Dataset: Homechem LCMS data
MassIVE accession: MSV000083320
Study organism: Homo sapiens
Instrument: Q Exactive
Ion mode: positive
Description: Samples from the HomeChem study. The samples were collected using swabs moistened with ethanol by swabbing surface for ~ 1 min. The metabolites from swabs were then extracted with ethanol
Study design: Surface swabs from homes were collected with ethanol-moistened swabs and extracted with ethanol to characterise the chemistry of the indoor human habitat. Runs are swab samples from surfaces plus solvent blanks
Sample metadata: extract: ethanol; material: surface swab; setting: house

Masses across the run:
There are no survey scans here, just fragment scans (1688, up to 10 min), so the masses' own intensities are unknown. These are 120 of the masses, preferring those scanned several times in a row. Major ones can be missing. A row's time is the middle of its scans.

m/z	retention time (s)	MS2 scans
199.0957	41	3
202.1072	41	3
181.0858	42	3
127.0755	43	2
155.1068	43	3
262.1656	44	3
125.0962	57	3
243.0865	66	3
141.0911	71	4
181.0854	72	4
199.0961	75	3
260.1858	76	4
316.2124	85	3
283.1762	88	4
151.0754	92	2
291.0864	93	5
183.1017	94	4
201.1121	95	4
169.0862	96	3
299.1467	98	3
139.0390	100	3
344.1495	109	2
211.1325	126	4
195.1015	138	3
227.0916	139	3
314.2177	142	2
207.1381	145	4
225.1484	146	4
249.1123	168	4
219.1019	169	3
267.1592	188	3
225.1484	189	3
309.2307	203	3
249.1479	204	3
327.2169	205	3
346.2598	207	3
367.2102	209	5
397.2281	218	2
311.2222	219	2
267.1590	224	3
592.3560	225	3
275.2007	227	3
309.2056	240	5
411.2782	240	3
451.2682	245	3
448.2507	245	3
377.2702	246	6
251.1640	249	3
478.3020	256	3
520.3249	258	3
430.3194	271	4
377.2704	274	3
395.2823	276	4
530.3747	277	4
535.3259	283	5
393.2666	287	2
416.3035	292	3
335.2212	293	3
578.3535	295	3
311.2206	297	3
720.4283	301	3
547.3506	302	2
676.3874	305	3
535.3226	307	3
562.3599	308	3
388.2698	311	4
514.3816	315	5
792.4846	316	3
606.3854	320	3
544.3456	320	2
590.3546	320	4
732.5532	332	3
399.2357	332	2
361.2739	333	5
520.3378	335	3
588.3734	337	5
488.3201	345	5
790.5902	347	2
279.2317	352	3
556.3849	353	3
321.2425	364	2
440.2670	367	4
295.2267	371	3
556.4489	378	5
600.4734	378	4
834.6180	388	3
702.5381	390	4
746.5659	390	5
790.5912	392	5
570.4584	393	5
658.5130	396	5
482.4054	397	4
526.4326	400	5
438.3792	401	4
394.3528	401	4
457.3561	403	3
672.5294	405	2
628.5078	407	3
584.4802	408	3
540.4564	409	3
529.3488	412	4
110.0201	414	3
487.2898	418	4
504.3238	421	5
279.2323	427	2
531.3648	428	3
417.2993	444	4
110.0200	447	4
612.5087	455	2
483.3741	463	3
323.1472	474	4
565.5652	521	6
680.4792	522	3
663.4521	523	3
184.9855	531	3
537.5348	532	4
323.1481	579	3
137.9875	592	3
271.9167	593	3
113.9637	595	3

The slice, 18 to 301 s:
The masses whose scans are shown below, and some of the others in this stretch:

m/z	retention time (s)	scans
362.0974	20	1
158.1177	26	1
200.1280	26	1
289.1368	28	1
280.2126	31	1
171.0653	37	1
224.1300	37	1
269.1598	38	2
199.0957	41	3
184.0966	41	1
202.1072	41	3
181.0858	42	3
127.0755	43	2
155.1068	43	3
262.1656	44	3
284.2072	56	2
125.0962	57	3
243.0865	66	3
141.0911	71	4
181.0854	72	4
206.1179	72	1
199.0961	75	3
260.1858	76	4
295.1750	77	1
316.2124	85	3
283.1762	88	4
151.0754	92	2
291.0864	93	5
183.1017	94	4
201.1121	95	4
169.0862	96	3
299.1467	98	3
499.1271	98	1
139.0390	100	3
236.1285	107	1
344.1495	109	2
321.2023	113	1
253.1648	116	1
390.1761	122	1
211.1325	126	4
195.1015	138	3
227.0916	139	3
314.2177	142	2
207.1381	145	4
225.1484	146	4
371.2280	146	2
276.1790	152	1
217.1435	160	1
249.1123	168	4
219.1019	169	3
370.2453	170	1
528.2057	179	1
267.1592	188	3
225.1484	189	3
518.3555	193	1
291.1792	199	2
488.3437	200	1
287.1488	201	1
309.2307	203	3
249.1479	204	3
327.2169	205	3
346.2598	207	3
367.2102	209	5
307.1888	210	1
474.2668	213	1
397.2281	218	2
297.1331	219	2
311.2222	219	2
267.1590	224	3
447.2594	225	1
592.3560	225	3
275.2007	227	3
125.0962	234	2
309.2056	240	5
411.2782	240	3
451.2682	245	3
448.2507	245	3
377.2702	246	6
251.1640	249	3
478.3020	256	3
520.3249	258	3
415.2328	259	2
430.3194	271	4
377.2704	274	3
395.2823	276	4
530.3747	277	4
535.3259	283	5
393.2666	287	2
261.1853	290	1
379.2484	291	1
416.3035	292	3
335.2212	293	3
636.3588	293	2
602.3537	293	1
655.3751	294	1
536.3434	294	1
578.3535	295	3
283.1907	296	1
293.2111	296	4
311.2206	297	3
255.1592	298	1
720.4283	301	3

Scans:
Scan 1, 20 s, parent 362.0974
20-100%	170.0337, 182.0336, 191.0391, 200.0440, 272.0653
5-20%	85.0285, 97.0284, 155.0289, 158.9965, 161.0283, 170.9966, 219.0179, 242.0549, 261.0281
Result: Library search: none. Formula: undetermined. Mass differences fit C6H10O5 to 200.0440, C6H12O6 to 182.0336. Small ions: 97.0284 C5H5O2+, 85.0285 C4H5O2+.

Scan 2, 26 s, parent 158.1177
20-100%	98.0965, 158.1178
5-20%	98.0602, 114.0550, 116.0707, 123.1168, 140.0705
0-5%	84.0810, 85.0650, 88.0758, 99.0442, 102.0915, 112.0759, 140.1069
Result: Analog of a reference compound (CCNC(CCCC(=O)O)C(=O)O); mass difference -31.9898, -O2. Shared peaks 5, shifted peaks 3. Likely C8H15NO2, observed as [M+H]+. The link is tentative.
Fragment ions:
  84.0810 C5H10N+
  88.0758 C4H10NO+
  98.0965 C6H12N+
  99.0442 C5H7O2+
  102.0915 C5H12NO+
  112.0759 C6H10NO+
  116.0707 C5H10NO2+
  158.1178 precursor

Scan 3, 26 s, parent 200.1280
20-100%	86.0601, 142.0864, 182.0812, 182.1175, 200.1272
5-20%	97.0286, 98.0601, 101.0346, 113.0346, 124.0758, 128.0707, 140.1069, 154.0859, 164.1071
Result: The ion is C10H18NO3+. Confidence 0.99.
Fragment ions:
  86.0601 C4H8NO+
  97.0286 C5H5O2+
  98.0601 C5H8NO+
  124.0758 C7H10NO+
  128.0707 C6H10NO2+
  140.1069 C8H14NO+
  142.0864 C7H12NO2+
  154.0859 C8H12NO2+
  164.1071 C10H14NO+
  182.1175 C10H16NO2+
  200.1272 precursor

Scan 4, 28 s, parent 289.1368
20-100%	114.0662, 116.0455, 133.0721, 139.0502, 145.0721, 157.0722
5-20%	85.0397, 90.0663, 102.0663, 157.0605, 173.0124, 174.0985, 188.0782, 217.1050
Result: The ion is C8H17N8O4+. Confidence 0.98.
Fragment ions:
  85.0397 C3H5N2O+
  102.0663 C3H8N3O+
  114.0662 C4H8N3O+
  116.0455 C3H6N3O2+
  145.0721 C4H9N4O2+
  157.0722 C5H9N4O2+
  174.0985 C5H12N5O2+
  188.0782 C5H10N5O3+
  217.1050 C6H13N6O3+

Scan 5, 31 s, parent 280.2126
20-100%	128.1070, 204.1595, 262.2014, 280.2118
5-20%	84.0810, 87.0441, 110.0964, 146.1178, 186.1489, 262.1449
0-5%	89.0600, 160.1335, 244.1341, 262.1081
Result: Ion C13H30NO5+, likely [M+H]+ of C13H29NO5; structure open. Confidence 0.90.
Fragment ions:
  84.0810 C5H10N+
  87.0441 C4H7O2+
  89.0600 C4H9O2+
  110.0964 C7H12N+
  128.1070 C7H14NO+
  146.1178 C7H16NO2+
  160.1335 C8H18NO2+
  186.1489 C10H20NO2+
  204.1595 C10H22NO3+
  262.2014 C13H28NO4+
  280.2118 precursor

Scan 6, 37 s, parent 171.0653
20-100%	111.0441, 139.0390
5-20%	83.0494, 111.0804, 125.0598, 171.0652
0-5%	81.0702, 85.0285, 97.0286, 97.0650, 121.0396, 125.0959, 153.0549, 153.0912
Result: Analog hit: 2,6-Dimethoxy-4-methylphenol | COc1cc(C)cc(OC)c1O | [M+H]+ | delta +1.9793 | +O -CH2. (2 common, 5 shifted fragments) Ion C8H11O4+, neutral C8H10O4. The scaffold is a hypothesis.
Fragment ions:
  81.0702 C6H9+
  83.0494 C5H7O+
  97.0286 C5H5O2+
  111.0441 C6H7O2+
  139.0390 C7H7O3+
  171.0652 precursor

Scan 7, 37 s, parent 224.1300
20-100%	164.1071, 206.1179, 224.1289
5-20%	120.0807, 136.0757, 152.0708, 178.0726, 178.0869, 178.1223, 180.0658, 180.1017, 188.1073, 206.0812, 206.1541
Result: The ion is C12H18NO3+. Confidence 0.91.
Fragment ions:
  120.0807 C8H10N+
  136.0757 C8H10NO+
  152.0708 C8H10NO2+
  164.1071 C10H14NO+
  178.0869 C10H12NO2+
  178.1223 C11H16NO+
  180.0658 C9H10NO3+
  180.1017 C10H14NO2+
  188.1073 C12H14NO+
  206.1179 C12H16NO2+
  224.1289 precursor

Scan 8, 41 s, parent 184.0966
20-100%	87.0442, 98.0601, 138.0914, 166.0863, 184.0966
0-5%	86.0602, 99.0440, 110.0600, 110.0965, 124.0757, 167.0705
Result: The ion is C9H14NO3+. Confidence 1.00.
Fragment ions:
  87.0442 C4H7O2+
  98.0601 C5H8NO+
  138.0914 C8H12NO+
  166.0863 C9H12NO2+
  184.0966 precursor

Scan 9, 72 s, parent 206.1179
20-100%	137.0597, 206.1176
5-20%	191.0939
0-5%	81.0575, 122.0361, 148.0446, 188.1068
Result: The ion is C12H16NO2+. Confidence 0.97.
Fragment ions:
  137.0597 C8H9O2+
  191.0939 C11H13NO2+•
  206.1176 precursor

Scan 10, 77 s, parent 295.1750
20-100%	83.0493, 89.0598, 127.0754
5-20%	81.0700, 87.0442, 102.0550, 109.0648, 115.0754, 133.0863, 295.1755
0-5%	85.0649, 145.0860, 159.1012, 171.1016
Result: Ion C13H27O7+, likely [M+H]+ of C13H26O7; structure open. Confidence 0.72.
Fragment ions:
  81.0700 C6H9+
  83.0493 C5H7O+
  85.0649 C5H9O+
  87.0442 C4H7O2+
  89.0598 C4H9O2+
  109.0648 C7H9O+
  115.0754 C6H11O2+
  127.0754 C7H11O2+
  133.0863 C6H13O3+
  295.1755 precursor

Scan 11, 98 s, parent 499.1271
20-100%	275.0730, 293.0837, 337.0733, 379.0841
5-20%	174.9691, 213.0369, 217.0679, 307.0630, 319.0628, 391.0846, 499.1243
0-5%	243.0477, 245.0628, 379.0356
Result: Level 4: C22H27O11S+.
Fragment ions:
  174.9691 C5H3O5S+
  213.0369 C13H9OS+
  217.0679 C13H13OS+
  245.0628 C14H13O2S+
  275.0730 C15H15O3S+
  293.0837 C15H17O4S+
  307.0630 C15H15O5S+
  319.0628 C16H15O5S+
  337.0733 C16H17O6S+
  379.0841 C18H19O7S+
  391.0846 C19H19O7S+
  499.1243 precursor

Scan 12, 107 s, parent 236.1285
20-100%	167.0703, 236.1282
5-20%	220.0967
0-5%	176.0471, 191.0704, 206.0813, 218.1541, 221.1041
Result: The ion is C13H18NO3+. Confidence 0.98.
Fragment ions:
  167.0703 C9H11O3+
  220.0967 C12H14NO3+
  236.1282 precursor

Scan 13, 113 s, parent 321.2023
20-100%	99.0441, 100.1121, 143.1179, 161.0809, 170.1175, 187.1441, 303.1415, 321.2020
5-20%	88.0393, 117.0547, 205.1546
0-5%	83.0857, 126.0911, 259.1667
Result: Ion C14H29N2O6+, likely [M+H]+ of C14H28N2O6; structure open. Confidence 0.95.
Fragment ions:
  88.0393 C3H6NO2+
  99.0441 C5H7O2+
  100.1121 C6H14N+
  117.0547 C5H9O3+
  126.0911 C7H12NO+
  143.1179 C7H15N2O+
  161.0809 C7H13O4+
  170.1175 C9H16NO2+
  187.1441 C9H19N2O2+
  205.1546 C9H21N2O3+
  321.2020 precursor

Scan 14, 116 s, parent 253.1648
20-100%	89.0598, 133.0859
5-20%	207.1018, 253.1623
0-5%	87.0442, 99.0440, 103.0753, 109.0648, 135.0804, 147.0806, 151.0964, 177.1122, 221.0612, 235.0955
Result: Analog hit: Tetraethyleneglycol monobutyl ether | CCCCOCCOCCOCCOCCO | [M+H]+ | delta +1.9793 | +O -CH2. 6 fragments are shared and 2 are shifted. Ion C11H25O6+, neutral C11H24O6. The scaffold is a hypothesis.
Fragment ions:
  87.0442 C4H7O2+
  89.0598 C4H9O2+
  103.0753 C5H11O2+
  133.0859 C6H13O3+
  151.0964 C6H15O4+
  177.1122 C8H17O4+
  253.1623 precursor

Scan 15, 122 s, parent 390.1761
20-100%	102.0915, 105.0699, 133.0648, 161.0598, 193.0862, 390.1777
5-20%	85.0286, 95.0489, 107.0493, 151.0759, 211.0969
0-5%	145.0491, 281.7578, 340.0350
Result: The ion is C17H28NO9+. Confidence 1.00. Likely class: Organooxygen compounds.
Fragment ions:
  85.0286 C4H5O2+
  95.0489 C6H7O+
  105.0699 C8H9+
  107.0493 C7H7O+
  133.0648 C9H9O+
  145.0491 C6H9O4+
  151.0759 C9H11O2+
  161.0598 C10H9O2+
  193.0862 C11H13O3+
  211.0969 C11H15O4+
  390.1777 precursor

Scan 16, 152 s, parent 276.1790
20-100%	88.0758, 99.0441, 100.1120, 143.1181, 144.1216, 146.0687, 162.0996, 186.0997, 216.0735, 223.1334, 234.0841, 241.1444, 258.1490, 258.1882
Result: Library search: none. Formula: undetermined. Small ions: 143.1181 C7H15N2O+, 100.1120 C6H14N+, 99.0441 C5H7O2+, 88.0758 C4H10NO+.

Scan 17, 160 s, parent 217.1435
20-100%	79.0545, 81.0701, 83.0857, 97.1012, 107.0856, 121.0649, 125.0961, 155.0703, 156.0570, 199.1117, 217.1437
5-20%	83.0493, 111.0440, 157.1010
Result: Tentatively the lipid MG 8:1 (C11H20O4, [M+H]+). Confidence 0.50.
Fragment ions:
  79.0545 C6H7+
  81.0701 C6H9+
  83.0493 C5H7O+
  83.0857 C6H11+
  97.1012 C7H13+
  107.0856 C8H11+
  111.0440 C6H7O2+
  121.0649 C8H9O+
  155.0703 C8H11O3+
  217.1437 precursor

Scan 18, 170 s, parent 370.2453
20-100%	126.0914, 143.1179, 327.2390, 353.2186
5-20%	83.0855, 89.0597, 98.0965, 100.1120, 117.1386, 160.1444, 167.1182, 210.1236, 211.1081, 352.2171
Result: Best ion formula, uncertain: C17H32N5O4+. Confidence 0.66.
Fragment ions:
  83.0855 C6H11+
  98.0965 C6H12N+
  100.1120 C6H14N+
  117.1386 C6H17N2+
  126.0914 C7H12NO+
  143.1179 C7H15N2O+
  160.1444 C7H18N3O+
  167.1182 C9H15N2O+
  210.1236 C10H16N3O2+
  211.1081 C10H15N2O3+
  327.2390 C16H31N4O3+
  353.2186 C17H29N4O4+

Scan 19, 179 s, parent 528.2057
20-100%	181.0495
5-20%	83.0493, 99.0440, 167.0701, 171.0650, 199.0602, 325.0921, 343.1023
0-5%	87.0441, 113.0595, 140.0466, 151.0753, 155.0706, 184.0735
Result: Ion C24H34NO12+, likely [M+NH4]+ of C24H30O12; structure open. Confidence 0.94. Likely class: Tannins.
Fragment ions:
  83.0493 C5H7O+
  99.0440 C5H7O2+
  155.0706 C8H11O3+
  167.0701 C9H11O3+
  171.0650 C8H11O4+
  181.0495 C9H9O4+
  199.0602 C9H11O5+
  325.0921 C15H17O8+
  343.1023 C15H19O9+

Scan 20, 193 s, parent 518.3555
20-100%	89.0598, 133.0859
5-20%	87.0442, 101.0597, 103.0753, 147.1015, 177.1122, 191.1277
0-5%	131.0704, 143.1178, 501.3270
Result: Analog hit: undecaethylene glycol | OCCOCCOCCOCCOCCOCCOCCOCCOCCOCCOCCO | [M+NH4]+ | delta -1.9793 | +CH2 -O. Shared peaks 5, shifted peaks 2. So [M+NH4]+ of C23H48O11. Treat the relationship as a lead only.
Fragment ions:
  87.0442 C4H7O2+
  89.0598 C4H9O2+
  131.0704 C6H11O3+
  133.0859 C6H13O3+
  177.1122 C8H17O4+
  501.3270 C23H49O11+

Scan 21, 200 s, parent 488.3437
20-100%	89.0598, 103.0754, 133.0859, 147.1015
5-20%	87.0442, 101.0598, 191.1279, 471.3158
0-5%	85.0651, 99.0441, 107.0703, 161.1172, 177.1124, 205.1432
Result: Ion C22H50NO10+, likely [M+NH4]+ of C22H46O10; structure open. Confidence 0.96. Likely class: Organooxygen compounds.
Fragment ions:
  87.0442 C4H7O2+
  89.0598 C4H9O2+
  101.0598 C5H9O2+
  103.0754 C5H11O2+
  133.0859 C6H13O3+
  147.1015 C7H15O3+
  191.1279 C9H19O4+
  471.3158 C22H47O10+
Structure candidates for C22H46O10 [M+NH4]+, most likely first:
  CCCOCCOCCOCCOCCOCCOCCOCCOCCOCCOC (0.28)
  COCCOCCOCCOCCOCCOCCOCCOCCOCCOC(C)C (0.11)
  not listed (0.61)

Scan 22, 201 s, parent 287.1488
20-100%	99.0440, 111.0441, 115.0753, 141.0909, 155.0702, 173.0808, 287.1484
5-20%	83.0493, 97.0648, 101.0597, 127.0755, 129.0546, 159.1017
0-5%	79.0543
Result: Best ion formula, uncertain: C14H23O6+. Confidence 0.77.
Fragment ions:
  79.0543 C6H7+
  83.0493 C5H7O+
  97.0648 C6H9O+
  99.0440 C5H7O2+
  101.0597 C5H9O2+
  111.0441 C6H7O2+
  115.0753 C6H11O2+
  127.0755 C7H11O2+
  129.0546 C6H9O3+
  141.0909 C8H13O2+
  155.0702 C8H11O3+
  159.1017 C8H15O3+
  173.0808 C8H13O4+
  287.1484 precursor

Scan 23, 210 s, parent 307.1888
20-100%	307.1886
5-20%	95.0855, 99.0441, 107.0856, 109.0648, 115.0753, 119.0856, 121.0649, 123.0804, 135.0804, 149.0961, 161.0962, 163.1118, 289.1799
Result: The ion is C16H28NaO4+. May be an in-source fragment. Confidence 0.90.
Fragment ions:
  95.0855 C7H11+
  99.0441 C5H7O2+
  107.0856 C8H11+
  109.0648 C7H9O+
  115.0753 C6H11O2+
  119.0856 C9H11+
  121.0649 C8H9O+
  123.0804 C8H11O+
  135.0804 C9H11O+
  149.0961 C10H13O+
  161.0962 C11H13O+
  163.1118 C11H15O+
  307.1886 precursor

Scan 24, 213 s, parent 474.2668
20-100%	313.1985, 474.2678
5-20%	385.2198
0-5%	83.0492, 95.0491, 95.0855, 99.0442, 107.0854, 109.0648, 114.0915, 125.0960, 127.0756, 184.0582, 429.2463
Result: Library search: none. Ranked ion formulas (unconfirmed): C27H40NO4S+ 0.51. The first would be C27H39NO4S as [M+H]+. Assuming C27H40NO4S+: fragments: 429.2463 C26H37O3S+, 385.2198 C24H33O2S+, 313.1985 C21H29S+, 127.0756 C7H11O2+, 114.0915 C6H12NO+, 109.0648 C7H9O+, 107.0854 C8H11+, 99.0442 C5H7O2+, 95.0491 C6H7O+, 83.0492 C5H7O+.

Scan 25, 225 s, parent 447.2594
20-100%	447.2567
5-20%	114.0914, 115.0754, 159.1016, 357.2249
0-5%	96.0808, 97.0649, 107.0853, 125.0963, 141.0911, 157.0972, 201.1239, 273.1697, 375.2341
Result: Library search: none. Formula: undetermined. Small ions: 159.1016 C8H15O3+, 157.0972 C7H13N2O2+, 141.0911 C8H13O2+, 115.0754 C6H11O2+, 114.0914 C6H12NO+, 107.0853 C8H11+, 97.0649 C6H9O+, 96.0808 C6H10N+.

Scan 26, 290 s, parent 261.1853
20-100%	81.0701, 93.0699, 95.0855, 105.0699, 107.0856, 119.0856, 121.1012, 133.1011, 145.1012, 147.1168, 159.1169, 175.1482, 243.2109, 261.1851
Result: The ion is C17H25O2+. Confidence 0.99.
Fragment ions:
  81.0701 C6H9+
  93.0699 C7H9+
  95.0855 C7H11+
  105.0699 C8H9+
  107.0856 C8H11+
  119.0856 C9H11+
  121.1012 C9H13+
  133.1011 C10H13+
  145.1012 C11H13+
  147.1168 C11H15+
  159.1169 C12H15+
  175.1482 C13H19+
  261.1851 precursor

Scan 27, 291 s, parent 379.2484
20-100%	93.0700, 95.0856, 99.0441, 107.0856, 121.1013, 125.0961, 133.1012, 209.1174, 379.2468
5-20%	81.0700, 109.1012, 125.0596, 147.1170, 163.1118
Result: Best ion formula, uncertain: C22H35O5+. Confidence 0.74.
Fragment ions:
  81.0700 C6H9+
  93.0700 C7H9+
  95.0856 C7H11+
  99.0441 C5H7O2+
  107.0856 C8H11+
  109.1012 C8H13+
  121.1013 C9H13+
  125.0596 C7H9O2+
  133.1012 C10H13+
  147.1170 C11H15+
  163.1118 C11H15O+
  209.1174 C12H17O3+
  379.2468 precursor

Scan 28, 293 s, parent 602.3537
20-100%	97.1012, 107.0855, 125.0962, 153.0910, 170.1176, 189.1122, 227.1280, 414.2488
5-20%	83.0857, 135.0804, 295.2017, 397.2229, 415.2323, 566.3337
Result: Best ion formula, uncertain: C30H52NO11+. Confidence 0.67.
Fragment ions:
  83.0857 C6H11+
  97.1012 C7H13+
  107.0855 C8H11+
  135.0804 C9H11O+
  153.0910 C9H13O2+
  170.1176 C9H16NO2+
  189.1122 C9H17O4+
  227.1280 C12H19O4+
  397.2229 C21H33O7+
  414.2488 C21H36NO7+
  415.2323 C21H35O8+
  566.3337 C30H48NO9+

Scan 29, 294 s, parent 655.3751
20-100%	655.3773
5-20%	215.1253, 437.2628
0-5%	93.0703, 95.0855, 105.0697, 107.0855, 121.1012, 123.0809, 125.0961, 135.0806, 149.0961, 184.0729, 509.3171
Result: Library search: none. Formula: undetermined. Mass differences fit C6H10O4 to 509.3171. Small ions: 149.0961 C10H13O+, 135.0806 C9H11O+, 123.0809 C8H11O+, 121.1012 C9H13+, 107.0855 C8H11+, 105.0697 C8H9+, 95.0855 C7H11+, 93.0703 C7H9+.

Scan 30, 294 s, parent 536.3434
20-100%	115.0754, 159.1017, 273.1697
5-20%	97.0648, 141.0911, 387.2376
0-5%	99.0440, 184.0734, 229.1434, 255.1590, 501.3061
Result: Ion C26H50NO10+, likely [M+NH4]+ of C26H46O10; structure open. Confidence 0.98. Likely class: Fatty Acyls.
Fragment ions:
  97.0648 C6H9O+
  115.0754 C6H11O2+
  141.0911 C8H13O2+
  159.1017 C8H15O3+
  273.1697 C14H25O5+
  387.2376 C20H35O7+
  501.3061 C26H45O9+
Structure candidates for C26H46O10 [M+NH4]+, most likely first:
  O=C(CCCCCO)OCCCCCC(=O)OCCOC(=O)CCCCCOC(=O)CCCCCO (0.44)
  O=C(CCCCCO)OCCCCCC(=O)OCCCCCC(=O)OCCOC(=O)CCCCCO (in silico) (0.04)
  not listed (0.52)

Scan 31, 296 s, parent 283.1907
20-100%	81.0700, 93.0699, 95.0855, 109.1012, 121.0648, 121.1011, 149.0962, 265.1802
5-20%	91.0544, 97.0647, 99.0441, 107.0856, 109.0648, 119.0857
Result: The ion is C16H27O4+. Confidence 1.00.
Fragment ions:
  81.0700 C6H9+
  91.0544 C7H7+
  93.0699 C7H9+
  95.0855 C7H11+
  97.0647 C6H9O+
  99.0441 C5H7O2+
  107.0856 C8H11+
  109.0648 C7H9O+
  109.1012 C8H13+
  119.0857 C9H11+
  121.0648 C8H9O+
  121.1011 C9H13+
  149.0962 C10H13O+
  265.1802 C16H25O3+

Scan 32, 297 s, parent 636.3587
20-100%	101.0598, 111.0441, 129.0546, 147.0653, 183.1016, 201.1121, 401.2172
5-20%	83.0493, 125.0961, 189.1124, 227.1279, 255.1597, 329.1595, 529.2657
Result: Ion C30H54NO13+, likely [M+NH4]+ of C30H50O13; structure open. Confidence 0.94.
Fragment ions:
  83.0493 C5H7O+
  101.0598 C5H9O2+
  111.0441 C6H7O2+
  129.0546 C6H9O3+
  147.0653 C6H11O4+
  183.1016 C10H15O3+
  189.1124 C9H17O4+
  201.1121 C10H17O4+
  227.1279 C12H19O4+
  255.1597 C14H23O4+
  329.1595 C16H25O7+
  401.2172 C20H33O8+
Structure candidates for C30H50O13 [M+NH4]+, most likely first:
  O=C(O)CCCCC(=O)OCCCCOC(=O)CCCCC(=O)OCCCCOC(=O)CCCCC(=O)OCCCCO (in silico) (0.19)
  not listed (0.81)

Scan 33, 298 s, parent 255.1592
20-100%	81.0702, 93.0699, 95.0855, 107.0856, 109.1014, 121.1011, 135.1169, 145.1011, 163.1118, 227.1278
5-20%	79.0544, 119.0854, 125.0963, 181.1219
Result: Ion C14H23O4+, likely [M+H]+ of C14H22O4; structure open. Confidence 0.96.
Fragment ions:
  79.0544 C6H7+
  81.0702 C6H9+
  93.0699 C7H9+
  95.0855 C7H11+
  107.0856 C8H11+
  109.1014 C8H13+
  119.0854 C9H11+
  121.1011 C9H13+
  135.1169 C10H15+
  145.1011 C11H13+
  163.1118 C11H15O+
  181.1219 C11H17O2+
  227.1278 C12H19O4+

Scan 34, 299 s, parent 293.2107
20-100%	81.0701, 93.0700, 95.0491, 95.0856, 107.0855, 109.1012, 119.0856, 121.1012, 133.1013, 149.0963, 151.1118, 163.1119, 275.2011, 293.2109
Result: The ion is C18H29O3+. Confidence 1.00.
Fragment ions:
  81.0701 C6H9+
  93.0700 C7H9+
  95.0491 C6H7O+
  95.0856 C7H11+
  107.0855 C8H11+
  109.1012 C8H13+
  119.0856 C9H11+
  121.1012 C9H13+
  133.1013 C10H13+
  149.0963 C10H13O+
  151.1118 C10H15O+
  163.1119 C11H15O+
  275.2011 C18H27O2+
  293.2109 precursor

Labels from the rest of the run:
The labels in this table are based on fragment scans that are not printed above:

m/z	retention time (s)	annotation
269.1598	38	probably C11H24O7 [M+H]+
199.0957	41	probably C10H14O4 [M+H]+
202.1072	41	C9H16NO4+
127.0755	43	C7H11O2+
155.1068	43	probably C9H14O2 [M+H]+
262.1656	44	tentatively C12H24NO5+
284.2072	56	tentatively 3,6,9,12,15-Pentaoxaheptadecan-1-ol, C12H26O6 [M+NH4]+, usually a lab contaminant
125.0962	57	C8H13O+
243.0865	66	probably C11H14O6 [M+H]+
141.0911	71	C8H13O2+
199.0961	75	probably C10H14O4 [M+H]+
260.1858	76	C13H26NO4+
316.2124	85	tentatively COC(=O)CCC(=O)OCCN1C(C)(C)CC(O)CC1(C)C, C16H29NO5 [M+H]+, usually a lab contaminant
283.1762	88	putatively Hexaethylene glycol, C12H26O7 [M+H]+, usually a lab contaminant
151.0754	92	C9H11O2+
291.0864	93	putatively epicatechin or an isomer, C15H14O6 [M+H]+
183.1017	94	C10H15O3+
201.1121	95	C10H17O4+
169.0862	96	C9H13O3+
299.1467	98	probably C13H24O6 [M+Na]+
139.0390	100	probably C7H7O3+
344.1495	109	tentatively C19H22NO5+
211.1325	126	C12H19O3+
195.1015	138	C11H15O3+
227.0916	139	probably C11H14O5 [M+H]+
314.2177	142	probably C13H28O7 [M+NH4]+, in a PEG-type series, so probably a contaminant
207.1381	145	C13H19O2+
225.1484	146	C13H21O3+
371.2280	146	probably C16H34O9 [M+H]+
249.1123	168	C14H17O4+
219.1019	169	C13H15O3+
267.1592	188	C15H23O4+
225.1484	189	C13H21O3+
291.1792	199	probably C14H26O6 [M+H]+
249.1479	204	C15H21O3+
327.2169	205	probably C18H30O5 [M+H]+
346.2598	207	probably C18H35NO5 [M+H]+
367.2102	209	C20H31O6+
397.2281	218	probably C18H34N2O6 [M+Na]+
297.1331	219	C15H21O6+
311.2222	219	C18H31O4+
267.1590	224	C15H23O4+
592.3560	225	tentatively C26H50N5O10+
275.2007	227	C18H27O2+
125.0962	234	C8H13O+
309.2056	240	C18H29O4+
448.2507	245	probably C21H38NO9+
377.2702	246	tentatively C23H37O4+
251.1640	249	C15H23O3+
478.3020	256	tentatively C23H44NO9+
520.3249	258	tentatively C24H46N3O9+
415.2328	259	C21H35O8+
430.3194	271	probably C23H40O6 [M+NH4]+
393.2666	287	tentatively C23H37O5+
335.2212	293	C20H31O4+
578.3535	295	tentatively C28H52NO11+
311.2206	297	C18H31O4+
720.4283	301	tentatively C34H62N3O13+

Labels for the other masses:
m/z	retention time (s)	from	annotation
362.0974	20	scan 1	unlabelled
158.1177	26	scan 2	probably C8H15NO2 [M+H]+
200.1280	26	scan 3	C10H18NO3+
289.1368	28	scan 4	C8H17N8O4+
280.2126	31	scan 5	probably C13H29NO5 [M+H]+
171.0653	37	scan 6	probably C8H10O4 [M+H]+
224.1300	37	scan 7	C12H18NO3+
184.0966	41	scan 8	C9H14NO3+
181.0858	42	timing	probably [M+H-H2O]+ of the molecule that gives 199.0957 (C10H14O4)
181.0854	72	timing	probably [M+H-H2O]+ of the molecule that gives 199.0961 (C10H14O4)
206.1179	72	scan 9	C12H16NO2+
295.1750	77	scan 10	probably C13H26O7 [M+H]+
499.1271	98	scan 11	C22H27O11S+
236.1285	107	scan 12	C13H18NO3+
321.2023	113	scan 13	probably C14H28N2O6 [M+H]+
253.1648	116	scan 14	probably C11H24O6 [M+H]+, in a PEG-type series, so probably a contaminant
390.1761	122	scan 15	C17H28NO9+
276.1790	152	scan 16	unlabelled
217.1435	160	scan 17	tentatively MG 8:1, C11H20O4 [M+H]+
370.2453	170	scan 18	tentatively C17H32N5O4+
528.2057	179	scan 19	probably C24H30O12 [M+NH4]+
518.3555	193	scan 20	probably C23H48O11 [M+NH4]+
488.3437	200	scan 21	probably C22H46O10 [M+NH4]+
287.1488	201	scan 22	tentatively C14H23O6+
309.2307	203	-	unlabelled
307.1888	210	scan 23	probably C16H28NaO4+
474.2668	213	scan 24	unlabelled
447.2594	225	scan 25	unlabelled
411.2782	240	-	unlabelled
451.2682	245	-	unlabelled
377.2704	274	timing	probably [M+H-2H2O]+ of the molecule that gives 430.3194 (C23H40O6)
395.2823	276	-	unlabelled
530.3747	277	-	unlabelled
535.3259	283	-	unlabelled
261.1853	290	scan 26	C17H25O2+
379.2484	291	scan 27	tentatively C22H35O5+
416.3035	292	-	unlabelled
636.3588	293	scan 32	probably C30H50O13 [M+NH4]+
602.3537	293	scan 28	tentatively C30H52NO11+
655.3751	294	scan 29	unlabelled
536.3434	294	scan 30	probably C26H46O10 [M+NH4]+
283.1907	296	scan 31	C16H27O4+
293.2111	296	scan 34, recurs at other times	C18H29O3+ (perhaps background, or a peak's tail)
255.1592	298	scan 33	probably C14H22O4 [M+H]+

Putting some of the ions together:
- At 41 s, 2 masses probably come from one molecule, C10H14O4: 199.0957 [M+H]+ and 181.0858 [M+H-H2O]+.
- At 75 s, 2 masses probably come from one molecule, C10H14O4: 199.0961 [M+H]+ and 181.0854 [M+H-H2O]+.
- At 271 s, 2 masses probably come from one molecule, C23H40O6: 430.3194 [M+NH4]+ and 377.2704 [M+H-2H2O]+.